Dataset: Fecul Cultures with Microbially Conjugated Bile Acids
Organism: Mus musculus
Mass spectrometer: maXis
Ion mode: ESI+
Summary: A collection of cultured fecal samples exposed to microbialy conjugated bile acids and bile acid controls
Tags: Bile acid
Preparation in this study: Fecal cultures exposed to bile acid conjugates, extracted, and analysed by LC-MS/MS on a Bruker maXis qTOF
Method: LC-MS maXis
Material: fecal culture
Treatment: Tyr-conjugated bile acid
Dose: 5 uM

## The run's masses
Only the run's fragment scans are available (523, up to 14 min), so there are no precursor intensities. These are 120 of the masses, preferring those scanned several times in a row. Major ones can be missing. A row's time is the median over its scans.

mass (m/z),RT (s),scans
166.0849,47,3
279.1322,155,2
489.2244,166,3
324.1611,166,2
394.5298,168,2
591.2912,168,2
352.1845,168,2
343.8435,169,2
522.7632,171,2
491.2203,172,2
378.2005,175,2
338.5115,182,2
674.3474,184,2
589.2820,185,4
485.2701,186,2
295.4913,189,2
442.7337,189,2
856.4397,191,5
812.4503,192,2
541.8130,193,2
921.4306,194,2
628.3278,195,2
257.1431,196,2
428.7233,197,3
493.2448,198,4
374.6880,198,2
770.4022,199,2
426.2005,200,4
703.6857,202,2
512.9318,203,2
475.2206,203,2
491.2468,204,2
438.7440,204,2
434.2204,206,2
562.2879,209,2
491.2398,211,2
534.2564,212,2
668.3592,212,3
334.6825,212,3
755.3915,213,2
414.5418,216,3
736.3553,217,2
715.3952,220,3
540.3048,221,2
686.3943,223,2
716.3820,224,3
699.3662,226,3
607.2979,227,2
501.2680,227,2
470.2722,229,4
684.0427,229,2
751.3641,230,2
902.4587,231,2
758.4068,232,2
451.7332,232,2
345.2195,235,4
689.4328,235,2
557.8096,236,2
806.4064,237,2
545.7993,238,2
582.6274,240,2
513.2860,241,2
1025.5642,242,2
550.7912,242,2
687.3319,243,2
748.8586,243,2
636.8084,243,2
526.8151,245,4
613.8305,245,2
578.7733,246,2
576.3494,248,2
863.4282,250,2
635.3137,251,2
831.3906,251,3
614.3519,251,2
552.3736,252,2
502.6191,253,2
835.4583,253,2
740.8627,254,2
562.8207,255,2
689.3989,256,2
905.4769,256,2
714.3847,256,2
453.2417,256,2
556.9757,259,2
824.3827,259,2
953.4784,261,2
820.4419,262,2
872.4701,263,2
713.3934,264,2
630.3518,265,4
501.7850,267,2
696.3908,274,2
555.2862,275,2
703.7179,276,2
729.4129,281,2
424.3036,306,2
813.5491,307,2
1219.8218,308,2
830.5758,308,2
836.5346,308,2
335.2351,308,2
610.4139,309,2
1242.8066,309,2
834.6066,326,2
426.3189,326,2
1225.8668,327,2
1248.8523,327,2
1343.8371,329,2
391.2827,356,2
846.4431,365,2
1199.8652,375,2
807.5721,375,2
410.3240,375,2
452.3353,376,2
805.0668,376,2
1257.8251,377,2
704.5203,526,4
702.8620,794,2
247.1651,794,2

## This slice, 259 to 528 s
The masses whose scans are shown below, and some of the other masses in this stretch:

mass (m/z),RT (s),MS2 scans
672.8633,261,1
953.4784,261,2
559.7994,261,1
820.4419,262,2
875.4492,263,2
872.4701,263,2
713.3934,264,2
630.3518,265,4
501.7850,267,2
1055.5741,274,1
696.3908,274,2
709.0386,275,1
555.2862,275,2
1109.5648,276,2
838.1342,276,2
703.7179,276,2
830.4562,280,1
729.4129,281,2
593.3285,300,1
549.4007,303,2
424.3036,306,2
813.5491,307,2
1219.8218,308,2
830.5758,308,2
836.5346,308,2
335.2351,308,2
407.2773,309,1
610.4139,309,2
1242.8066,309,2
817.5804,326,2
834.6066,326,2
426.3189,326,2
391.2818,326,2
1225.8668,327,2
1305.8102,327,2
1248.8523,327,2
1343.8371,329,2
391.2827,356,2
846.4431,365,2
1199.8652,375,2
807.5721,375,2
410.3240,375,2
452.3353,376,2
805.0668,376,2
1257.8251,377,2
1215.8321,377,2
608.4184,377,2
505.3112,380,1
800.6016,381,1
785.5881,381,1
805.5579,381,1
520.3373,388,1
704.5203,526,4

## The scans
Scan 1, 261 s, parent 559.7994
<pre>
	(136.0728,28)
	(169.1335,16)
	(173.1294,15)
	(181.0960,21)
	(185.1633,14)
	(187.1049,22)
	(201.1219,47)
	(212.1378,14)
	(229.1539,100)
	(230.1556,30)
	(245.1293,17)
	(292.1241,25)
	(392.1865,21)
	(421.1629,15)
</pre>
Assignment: Unassigned.

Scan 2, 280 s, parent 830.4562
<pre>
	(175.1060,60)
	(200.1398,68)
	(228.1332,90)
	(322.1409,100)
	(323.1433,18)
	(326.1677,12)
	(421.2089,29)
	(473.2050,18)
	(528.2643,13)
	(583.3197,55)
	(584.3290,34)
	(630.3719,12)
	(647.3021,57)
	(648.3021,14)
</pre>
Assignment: No annotation.

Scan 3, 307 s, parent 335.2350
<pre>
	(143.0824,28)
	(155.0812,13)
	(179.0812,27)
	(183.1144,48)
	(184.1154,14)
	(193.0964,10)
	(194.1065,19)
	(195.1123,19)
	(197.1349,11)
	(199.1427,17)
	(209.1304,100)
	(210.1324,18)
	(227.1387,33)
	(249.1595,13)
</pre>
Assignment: Ion formula probably C24H31O+. May be an in-source fragment. Some main peaks are unassigned, so the spectrum may be mixed.

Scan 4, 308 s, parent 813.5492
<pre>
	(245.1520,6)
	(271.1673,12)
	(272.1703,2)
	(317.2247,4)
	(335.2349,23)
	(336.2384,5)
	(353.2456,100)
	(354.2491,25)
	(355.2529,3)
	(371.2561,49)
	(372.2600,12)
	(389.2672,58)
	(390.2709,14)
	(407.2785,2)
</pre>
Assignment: Ion formula C48H77O10+; adduct and structure open. Class: Steroids and steroid derivatives.
Assigned peaks:
245.1520 C16H21O2+
271.1673 C18H23O2+
335.2349 C24H31O+
353.2456 C24H33O2+
371.2561 C24H35O3+
389.2672 C24H37O4+

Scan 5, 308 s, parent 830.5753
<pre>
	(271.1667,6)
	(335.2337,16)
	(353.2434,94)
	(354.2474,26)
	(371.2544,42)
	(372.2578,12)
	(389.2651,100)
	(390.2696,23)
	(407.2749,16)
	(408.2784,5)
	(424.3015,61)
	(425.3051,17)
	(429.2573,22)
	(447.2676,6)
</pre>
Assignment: Tentatively 3-alpha-7-beta-12-keto, CC(CCC(=O)O)C1CCC2C3C(O)CC4CC(O)CCC4(C)C3CC(=O)C12C (C24H38O5, [2M+NH4]+). Another ion of the same compound would help confirm this.
Assigned peaks:
271.1667 C18H23O2+
335.2337 C24H31O+
353.2434 C24H33O2+
371.2544 C24H35O3+
389.2651 C24H37O4+
407.2749 C24H39O5+
424.3015 C24H42NO5+
429.2573 C26H37O5+
447.2676 C26H39O6+

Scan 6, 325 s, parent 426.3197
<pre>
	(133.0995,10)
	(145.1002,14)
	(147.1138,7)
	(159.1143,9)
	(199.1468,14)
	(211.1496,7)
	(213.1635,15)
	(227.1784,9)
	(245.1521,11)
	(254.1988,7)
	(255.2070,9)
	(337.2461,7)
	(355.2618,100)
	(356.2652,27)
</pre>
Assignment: [M+NH4]+ of C24H40O5: cholic acid, CC(CCC(=O)O)C1CCC2C3C(O)CC4CC(O)CCC4(C)C3CC(O)C12C, or an isomer much like it.
Possible structures for C24H40O5 [M+NH4]+ (probability):
cholic acid, CC(CCC(=O)O)C1CCC2C3C(O)CC4CC(O)CCC4(C)C3CC(O)C12C: 0.44
Muricholic acid, CC(CCC(=O)O)C1CCC2C3C(O)C(O)C4CC(O)CCC4(C)C3CCC12C: 0.10
CC(CCC(=O)O)C1C(O)CC2C3C(O)CC4CCCCC4(C)C3CC(O)C21C: 0.07
CC(CCC(=O)O)C1CC(O)C2C3CCC4CC(O)CCC4(C)C3C(O)CC12C: 0.05
1,3,12-Trihydroxycholan-24-oic acid, CC(CCC(=O)O)C1CCC2C3CCC4CC(O)CC(O)C4(C)C3CC(O)C12C: 0.04
other: 0.30
Assigned peaks:
133.0995 C10H13+
145.1002 C11H13+
159.1143 C12H15+
199.1468 C15H19+
227.1784 C17H23+
355.2618 C24H35O2+

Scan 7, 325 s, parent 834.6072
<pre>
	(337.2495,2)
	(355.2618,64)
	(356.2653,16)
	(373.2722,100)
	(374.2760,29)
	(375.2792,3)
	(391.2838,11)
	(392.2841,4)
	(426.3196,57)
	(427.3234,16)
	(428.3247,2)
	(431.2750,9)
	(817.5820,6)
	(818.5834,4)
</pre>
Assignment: Appears at about the same time as scan 6, and together they fit one molecule, C24H40O5, as [M+NH4]+ there and [2M+NH4]+ here. That would make the ion C48H84NO10+.
Assigned peaks:
355.2618 C24H35O2+
391.2838 C27H37NO+•
426.3196 C24H44NO5+
431.2750 C26H39O5+

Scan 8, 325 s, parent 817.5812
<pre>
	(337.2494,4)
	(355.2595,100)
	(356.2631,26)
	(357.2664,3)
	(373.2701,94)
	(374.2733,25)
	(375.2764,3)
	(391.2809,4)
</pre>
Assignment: Comes out with scan 6, and the two masses fit one molecule, C24H40O5, as [M+NH4]+ there and [2M+H]+ here. So this ion is probably C48H81O10+.
Assigned peaks:
355.2595 C24H35O2+
373.2701 C24H37O3+
391.2809 C24H39O4+

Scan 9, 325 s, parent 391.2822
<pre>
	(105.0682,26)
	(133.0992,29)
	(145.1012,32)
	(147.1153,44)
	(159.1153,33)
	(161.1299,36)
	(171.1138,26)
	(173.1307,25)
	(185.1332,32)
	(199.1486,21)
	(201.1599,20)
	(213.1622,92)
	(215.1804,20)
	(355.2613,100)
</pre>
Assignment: Comes out with scan 6, and together they fit one molecule, C24H40O5, as [M+NH4]+ there and [M+H-H2O]+ here. The ion is then C24H39O4+.
Possible structures (probability):
CC(CCC(=O)O)C1CCC2C3CC(=O)C4CC(O)CCC4(C)C3CCC12C as [M+H]+: 0.16
3beta,7beta-Dihydroxychol-5-en-24-oic Acid, CC(CCC(=O)O)C1CCC2C3C(O)C=C4CC(O)CCC4(C)C3CCC12C as [M+H]+: 0.06
Muricholic acid, CC(CCC(=O)O)C1CCC2C3C(O)C(O)C4CC(O)CCC4(C)C3CCC12C as [M+H-H2O]+: 0.04
12alpha-hydroxy-3-oxo-5beta-cholan-24-oate, CC(CCC(=O)O)C1CCC2C3CCC4CC(=O)CCC4(C)C3CC(O)C12C as [M+H]+: 0.04
other: 0.70
Assigned peaks:
105.0682 C8H9+
133.0992 C10H13+
147.1153 C11H15+
159.1153 C12H15+
161.1299 C12H17+
173.1307 C13H17+
213.1622 C16H21+ (loss of C8H18O4)
355.2613 C24H35O2+ (loss of 2 H2O)

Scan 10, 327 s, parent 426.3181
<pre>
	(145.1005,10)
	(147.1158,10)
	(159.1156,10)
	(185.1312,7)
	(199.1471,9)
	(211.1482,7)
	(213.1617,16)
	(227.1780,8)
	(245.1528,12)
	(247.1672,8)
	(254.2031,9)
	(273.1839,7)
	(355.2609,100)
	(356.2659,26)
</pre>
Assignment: Tentative: cholic acid (C24H40O5, [M+NH4]+), CC(CCC(=O)O)C1CCC2C3C(O)CC4CC(O)CCC4(C)C3CC(O)C12C, or a close isomer.
Assigned peaks:
145.1005 C11H13+
147.1158 C11H15+
159.1156 C12H15+
185.1312 C14H17+
199.1471 C15H19+
213.1617 C16H21+
227.1780 C17H23+
355.2609 C24H35O2+

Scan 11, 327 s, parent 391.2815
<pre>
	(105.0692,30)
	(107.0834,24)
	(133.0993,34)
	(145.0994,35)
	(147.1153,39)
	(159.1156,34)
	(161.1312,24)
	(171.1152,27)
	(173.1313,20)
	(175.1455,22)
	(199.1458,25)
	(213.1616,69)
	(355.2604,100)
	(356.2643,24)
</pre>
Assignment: Appears at about the same time as scan 6, and together they fit one molecule, C24H40O5, as [M+NH4]+ there and [M+H-H2O]+ here. cholic acid, C24H40O5, [M+H-H2O]+, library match (level 2). SMILES CC(CCC(=O)O)C1CCC2C3C(O)CC4CC(O)CCC4(C)C3CC(O)C12C.
Assigned peaks:
105.0692 C8H9+
107.0834 C8H11+
133.0993 C10H13+
145.0994 C11H13+
147.1153 C11H15+
159.1156 C12H15+
161.1312 C12H17+
171.1152 C13H15+
173.1313 C13H17+
175.1455 C13H19+
199.1458 C15H19+ (loss of C9H20O4)
213.1616 C16H21+ (loss of C8H18O4)
355.2604 C24H35O2+ (loss of 2 H2O)

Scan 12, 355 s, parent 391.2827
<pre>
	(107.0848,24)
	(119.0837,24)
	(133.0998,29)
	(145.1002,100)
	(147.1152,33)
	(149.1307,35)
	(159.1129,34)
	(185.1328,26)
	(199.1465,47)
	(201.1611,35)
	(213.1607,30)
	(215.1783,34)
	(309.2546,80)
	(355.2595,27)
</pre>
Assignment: Neutral formula C24H38O4 ([M+H]+); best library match 12-Ketolithocholic acid, SMILES CC(CCC(=O)O)C1CCC2C3CCC4CC(O)CCC4(C)C3CC(=O)C12C. Isomers are not excluded.
Assigned peaks:
107.0848 C8H11+
119.0837 C9H11+
133.0998 C10H13+
145.1002 C11H13+
147.1152 C11H15+
149.1307 C11H17+
199.1465 C15H19+ (loss of C9H20O4)
201.1611 C15H21+ (loss of C9H18O4)
213.1607 C16H21+ (loss of C8H18O4)
215.1783 C16H23+ (loss of C8H16O4)
309.2546 C23H33+
355.2595 C24H35O2+ (loss of 2 H2O)

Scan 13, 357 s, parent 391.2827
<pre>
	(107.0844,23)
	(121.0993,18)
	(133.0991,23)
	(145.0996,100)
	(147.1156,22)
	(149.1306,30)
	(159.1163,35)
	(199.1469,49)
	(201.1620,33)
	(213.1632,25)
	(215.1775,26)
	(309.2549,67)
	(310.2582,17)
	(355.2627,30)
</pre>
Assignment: 12-Ketolithocholic acid, C24H38O4, [M+H]+, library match (level 2). SMILES CC(CCC(=O)O)C1CCC2C3CCC4CC(O)CCC4(C)C3CC(=O)C12C.
Assigned peaks:
107.0844 C8H11+
121.0993 C9H13+
133.0991 C10H13+
145.0996 C11H13+
147.1156 C11H15+
149.1306 C11H17+
159.1163 C12H15+
199.1469 C15H19+ (loss of C9H20O4)
201.1620 C15H21+ (loss of C9H18O4)
213.1632 C16H21+ (loss of C8H18O4)
215.1775 C16H23+ (loss of C8H16O4)
309.2549 C23H33+

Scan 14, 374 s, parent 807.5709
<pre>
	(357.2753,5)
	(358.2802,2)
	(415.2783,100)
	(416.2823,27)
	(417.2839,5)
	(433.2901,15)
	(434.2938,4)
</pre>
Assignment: Ion formula C48H80NaO8+; adduct and structure open.

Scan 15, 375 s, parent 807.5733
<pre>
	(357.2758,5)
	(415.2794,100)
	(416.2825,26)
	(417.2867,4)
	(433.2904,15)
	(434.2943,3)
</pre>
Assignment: Ion formula C48H80NaO8+; adduct and structure open.
Assigned peaks:
357.2758 C24H37O2+

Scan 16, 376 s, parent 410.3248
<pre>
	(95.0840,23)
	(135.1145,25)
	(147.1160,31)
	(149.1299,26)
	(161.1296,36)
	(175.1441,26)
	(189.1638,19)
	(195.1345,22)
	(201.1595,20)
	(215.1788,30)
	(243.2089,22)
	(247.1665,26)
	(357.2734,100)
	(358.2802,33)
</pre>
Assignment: [M+NH4]+ of C24H40O4; probably Deoxycholic acid, CC(CCC(=O)O)C1CCC2C3CCC4CC(O)CCC4(C)C3CC(O)C12C or a near isomer.
Possible structures for C24H40O4 [M+NH4]+ (probability):
Deoxycholic acid, CC(CCC(=O)O)C1CCC2C3CCC4CC(O)CCC4(C)C3CC(O)C12C: 0.40
Hyodeoxycholic acid, CC(CCC(=O)O)C1CCC2C3CC(O)C4CC(O)CCC4(C)C3CCC12C: 0.08
ChenoDeoxyCholic acid, CC(CCC(=O)O)C1CCC2C3C(O)CC4CC(O)CCC4(C)C3CCC12C: 0.08
CC(CCC(=O)O)C1CCC2C3CCC4CC(O)CCC4(C)C3C(O)CC12C: 0.04
11beta,12beta-Dihydroxy-5beta-cholan-24-oic Acid, CC(CCC(=O)O)C1CCC2C3CCC4CCCCC4(C)C3C(O)C(O)C12C: 0.04
other: 0.36
Assigned peaks:
95.0840 C7H11+
135.1145 C10H15+
147.1160 C11H15+
149.1299 C11H17+
215.1788 C16H23+
357.2734 C24H37O2+ (loss of 2 H2O + NH3)

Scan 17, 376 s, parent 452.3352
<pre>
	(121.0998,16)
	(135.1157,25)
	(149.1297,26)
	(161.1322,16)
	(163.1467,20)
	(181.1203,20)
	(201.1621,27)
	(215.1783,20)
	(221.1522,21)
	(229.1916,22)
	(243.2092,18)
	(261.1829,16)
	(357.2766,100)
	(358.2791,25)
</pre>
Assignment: C26H46NO5+; most likely C26H42O5 as [M+NH4]+. No structure assigned. Class: Steroids and steroid derivatives.
Possible structures for C26H42O5 [M+NH4]+ (probability):
CC(=O)OC1CCC2(C)C(CCC3C2CC(O)C2(C)C(C(C)CCC(=O)O)CCC32)C1: 0.26
CC(=O)OC1CC2C(CCC3CC(O)CCC32C)C2CCC(C(C)CCC(=O)O)C12C: 0.11
CC(=O)OC1CCC2(C)C3CCC4(C)C(C(C)CCC(=O)O)CCC4C3CCC2(O)C1: 0.04
CC(=O)OC1CC2CC(O)CCC2(C)C2CCC3(C)C(C(C)CCC(=O)O)CCC3C12: 0.04
CC(=O)OC1CCC2(C)C(C1)CC(O)C1C2CCC2(C)C(C(C)CCC(=O)O)CCC12: 0.03
other: 0.52
Assigned peaks:
121.0998 C9H13+
135.1157 C10H15+
163.1467 C12H19+
181.1203 C11H17O2+
201.1621 C15H21+
215.1783 C16H23+
221.1522 C14H21O2+
229.1916 C17H25+
243.2092 C18H27+
261.1829 C17H25O2+ (loss of C9H21NO3)
357.2766 C24H37O2+

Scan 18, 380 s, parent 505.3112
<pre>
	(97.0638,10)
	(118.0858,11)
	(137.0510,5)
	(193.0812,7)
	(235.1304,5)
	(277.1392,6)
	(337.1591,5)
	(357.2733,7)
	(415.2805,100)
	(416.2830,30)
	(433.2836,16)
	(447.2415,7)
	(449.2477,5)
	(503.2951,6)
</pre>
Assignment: Ion formula probably C27H46NaO7+.
Assigned peaks:
97.0638 C6H9O+
193.0812 C9H14NaO3+
235.1304 C14H19O3+
449.2477 C23H38NaO7+ (loss of C4H8)

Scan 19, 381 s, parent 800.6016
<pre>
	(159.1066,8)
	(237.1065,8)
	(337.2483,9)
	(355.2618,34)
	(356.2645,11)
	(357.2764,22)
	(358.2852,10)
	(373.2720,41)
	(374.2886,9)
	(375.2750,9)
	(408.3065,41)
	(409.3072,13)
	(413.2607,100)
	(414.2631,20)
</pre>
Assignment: Ion formula probably C48H82NO8+.
Assigned peaks:
337.2483 C24H33O+
355.2618 C24H35O2+
357.2764 C24H37O2+
358.2852 C24H38O2+•
373.2720 C24H37O3+
374.2886 C20H40NO5+
408.3065 C24H42NO4+

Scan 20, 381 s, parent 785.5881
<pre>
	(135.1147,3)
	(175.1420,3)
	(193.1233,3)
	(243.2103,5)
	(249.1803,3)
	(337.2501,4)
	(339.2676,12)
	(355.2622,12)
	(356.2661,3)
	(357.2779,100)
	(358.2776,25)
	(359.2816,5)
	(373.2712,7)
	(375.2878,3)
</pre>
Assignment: Ion formula C48H81O8+; adduct and structure open.
Assigned peaks:
337.2501 C24H33O+
355.2622 C24H35O2+
357.2779 C24H37O2+
373.2712 C24H37O3+

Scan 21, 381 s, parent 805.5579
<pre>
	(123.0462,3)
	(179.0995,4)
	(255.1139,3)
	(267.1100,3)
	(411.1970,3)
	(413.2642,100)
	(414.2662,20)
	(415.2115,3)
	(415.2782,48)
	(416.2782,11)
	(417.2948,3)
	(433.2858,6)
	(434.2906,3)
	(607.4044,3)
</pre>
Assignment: Ion formula probably C48H78NaO8+. Another ion of the same compound would help confirm this.

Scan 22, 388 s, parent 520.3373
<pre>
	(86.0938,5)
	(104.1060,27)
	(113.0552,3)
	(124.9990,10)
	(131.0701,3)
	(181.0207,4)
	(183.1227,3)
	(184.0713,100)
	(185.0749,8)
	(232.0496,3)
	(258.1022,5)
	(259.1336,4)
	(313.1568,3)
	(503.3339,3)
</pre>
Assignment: [M+H]+ of LPC 18:2, C26H50NO7P (rule-based lipid annotation). Double-bond position and branching are not determined.
Assigned peaks:
104.1060 C5H14NO+
124.9990 C2H6O4P+
184.0713 C5H15NO4P+

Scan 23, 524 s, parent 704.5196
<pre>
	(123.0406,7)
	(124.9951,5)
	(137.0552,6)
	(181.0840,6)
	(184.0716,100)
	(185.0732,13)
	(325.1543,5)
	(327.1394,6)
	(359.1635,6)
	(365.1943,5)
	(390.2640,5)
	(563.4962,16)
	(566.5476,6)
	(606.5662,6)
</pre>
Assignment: Ion formula C38H75NO8P+; adduct and structure open. Class: Glycerophospholipids.
Assigned peaks:
181.0840 C10H13O3+
184.0716 C5H15NO4P+
563.4962 C36H67O4+ (loss of C2H8NO4P)
566.5476 C36H72NO3+ (loss of C2H3O5P)

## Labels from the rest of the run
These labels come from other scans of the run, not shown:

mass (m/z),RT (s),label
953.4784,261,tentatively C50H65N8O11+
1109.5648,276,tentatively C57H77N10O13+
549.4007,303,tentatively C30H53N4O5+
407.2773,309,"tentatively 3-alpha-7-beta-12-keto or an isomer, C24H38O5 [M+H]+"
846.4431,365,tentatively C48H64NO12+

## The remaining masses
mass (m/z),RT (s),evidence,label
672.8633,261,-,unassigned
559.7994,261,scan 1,unassigned
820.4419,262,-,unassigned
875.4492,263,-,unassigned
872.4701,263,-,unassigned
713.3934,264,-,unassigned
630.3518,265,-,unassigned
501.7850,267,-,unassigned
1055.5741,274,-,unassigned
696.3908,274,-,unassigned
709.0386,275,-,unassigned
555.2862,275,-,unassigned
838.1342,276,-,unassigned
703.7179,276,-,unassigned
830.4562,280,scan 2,unassigned
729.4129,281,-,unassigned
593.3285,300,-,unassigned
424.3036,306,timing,probably [M+NH4]+ of the molecule that gives 407.2773 (tentatively 3-alpha-7-beta-12-keto or an isomer)
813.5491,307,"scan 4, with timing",probably [2M+H]+ of the molecule that gives 407.2773 (tentatively 3-alpha-7-beta-12-keto or an isomer)
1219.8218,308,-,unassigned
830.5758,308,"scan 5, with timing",probably [2M+NH4]+ of the molecule that gives 407.2773 (tentatively 3-alpha-7-beta-12-keto or an isomer)
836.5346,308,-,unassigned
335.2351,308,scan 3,tentatively C24H31O+ (the spectrum may be mixed)
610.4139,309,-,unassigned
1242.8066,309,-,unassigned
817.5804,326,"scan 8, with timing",probably [2M+H]+ of the molecule that gives 426.3189 (cholic acid or an isomer)
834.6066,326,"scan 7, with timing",probably [2M+NH4]+ of the molecule that gives 426.3189 (cholic acid or an isomer)
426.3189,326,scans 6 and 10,"cholic acid or an isomer, C24H40O5 [M+NH4]+"
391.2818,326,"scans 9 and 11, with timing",probably [M+H-H2O]+ of the molecule that gives 426.3189 (cholic acid or an isomer)
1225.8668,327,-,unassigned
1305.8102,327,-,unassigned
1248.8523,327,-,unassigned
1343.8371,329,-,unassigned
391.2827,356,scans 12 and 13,"putatively 12-Ketolithocholic acid, C24H38O4 [M+H]+"
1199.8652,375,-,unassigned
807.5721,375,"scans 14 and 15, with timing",probably [2M+Na]+ of the molecule that gives 410.3240 (likely Deoxycholic acid or an isomer)
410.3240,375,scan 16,"likely Deoxycholic acid or an isomer, C24H40O4 [M+NH4]+"
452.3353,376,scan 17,probably C26H42O5 [M+NH4]+
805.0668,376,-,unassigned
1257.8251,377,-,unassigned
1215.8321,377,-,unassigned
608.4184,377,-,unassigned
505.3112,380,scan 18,tentatively C27H46NaO7+
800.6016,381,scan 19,tentatively C48H82NO8+
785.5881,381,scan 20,C48H81O8+
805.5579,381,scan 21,tentatively C48H78NaO8+
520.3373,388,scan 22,"LPC 18:2, C26H50NO7P [M+H]+"
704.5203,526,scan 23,C38H75NO8P+

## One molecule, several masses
- At 309 s, 4 masses probably come from one molecule, tentatively 3-alpha-7-beta-12-keto or an isomer (C24H38O5): 407.2773 [M+H]+, 424.3036 [M+NH4]+, 813.5491 [2M+H]+ and 830.5758 [2M+NH4]+.
- At 326 s, 4 masses probably come from one molecule, cholic acid or an isomer (C24H40O5): 426.3189 [M+NH4]+, 391.2818 [M+H-H2O]+, 817.5804 [2M+H]+ and 834.6066 [2M+NH4]+.
- At 375 s, 2 masses probably come from one molecule, likely Deoxycholic acid or an isomer (C24H40O4): 410.3240 [M+NH4]+ and 807.5721 [2M+Na]+.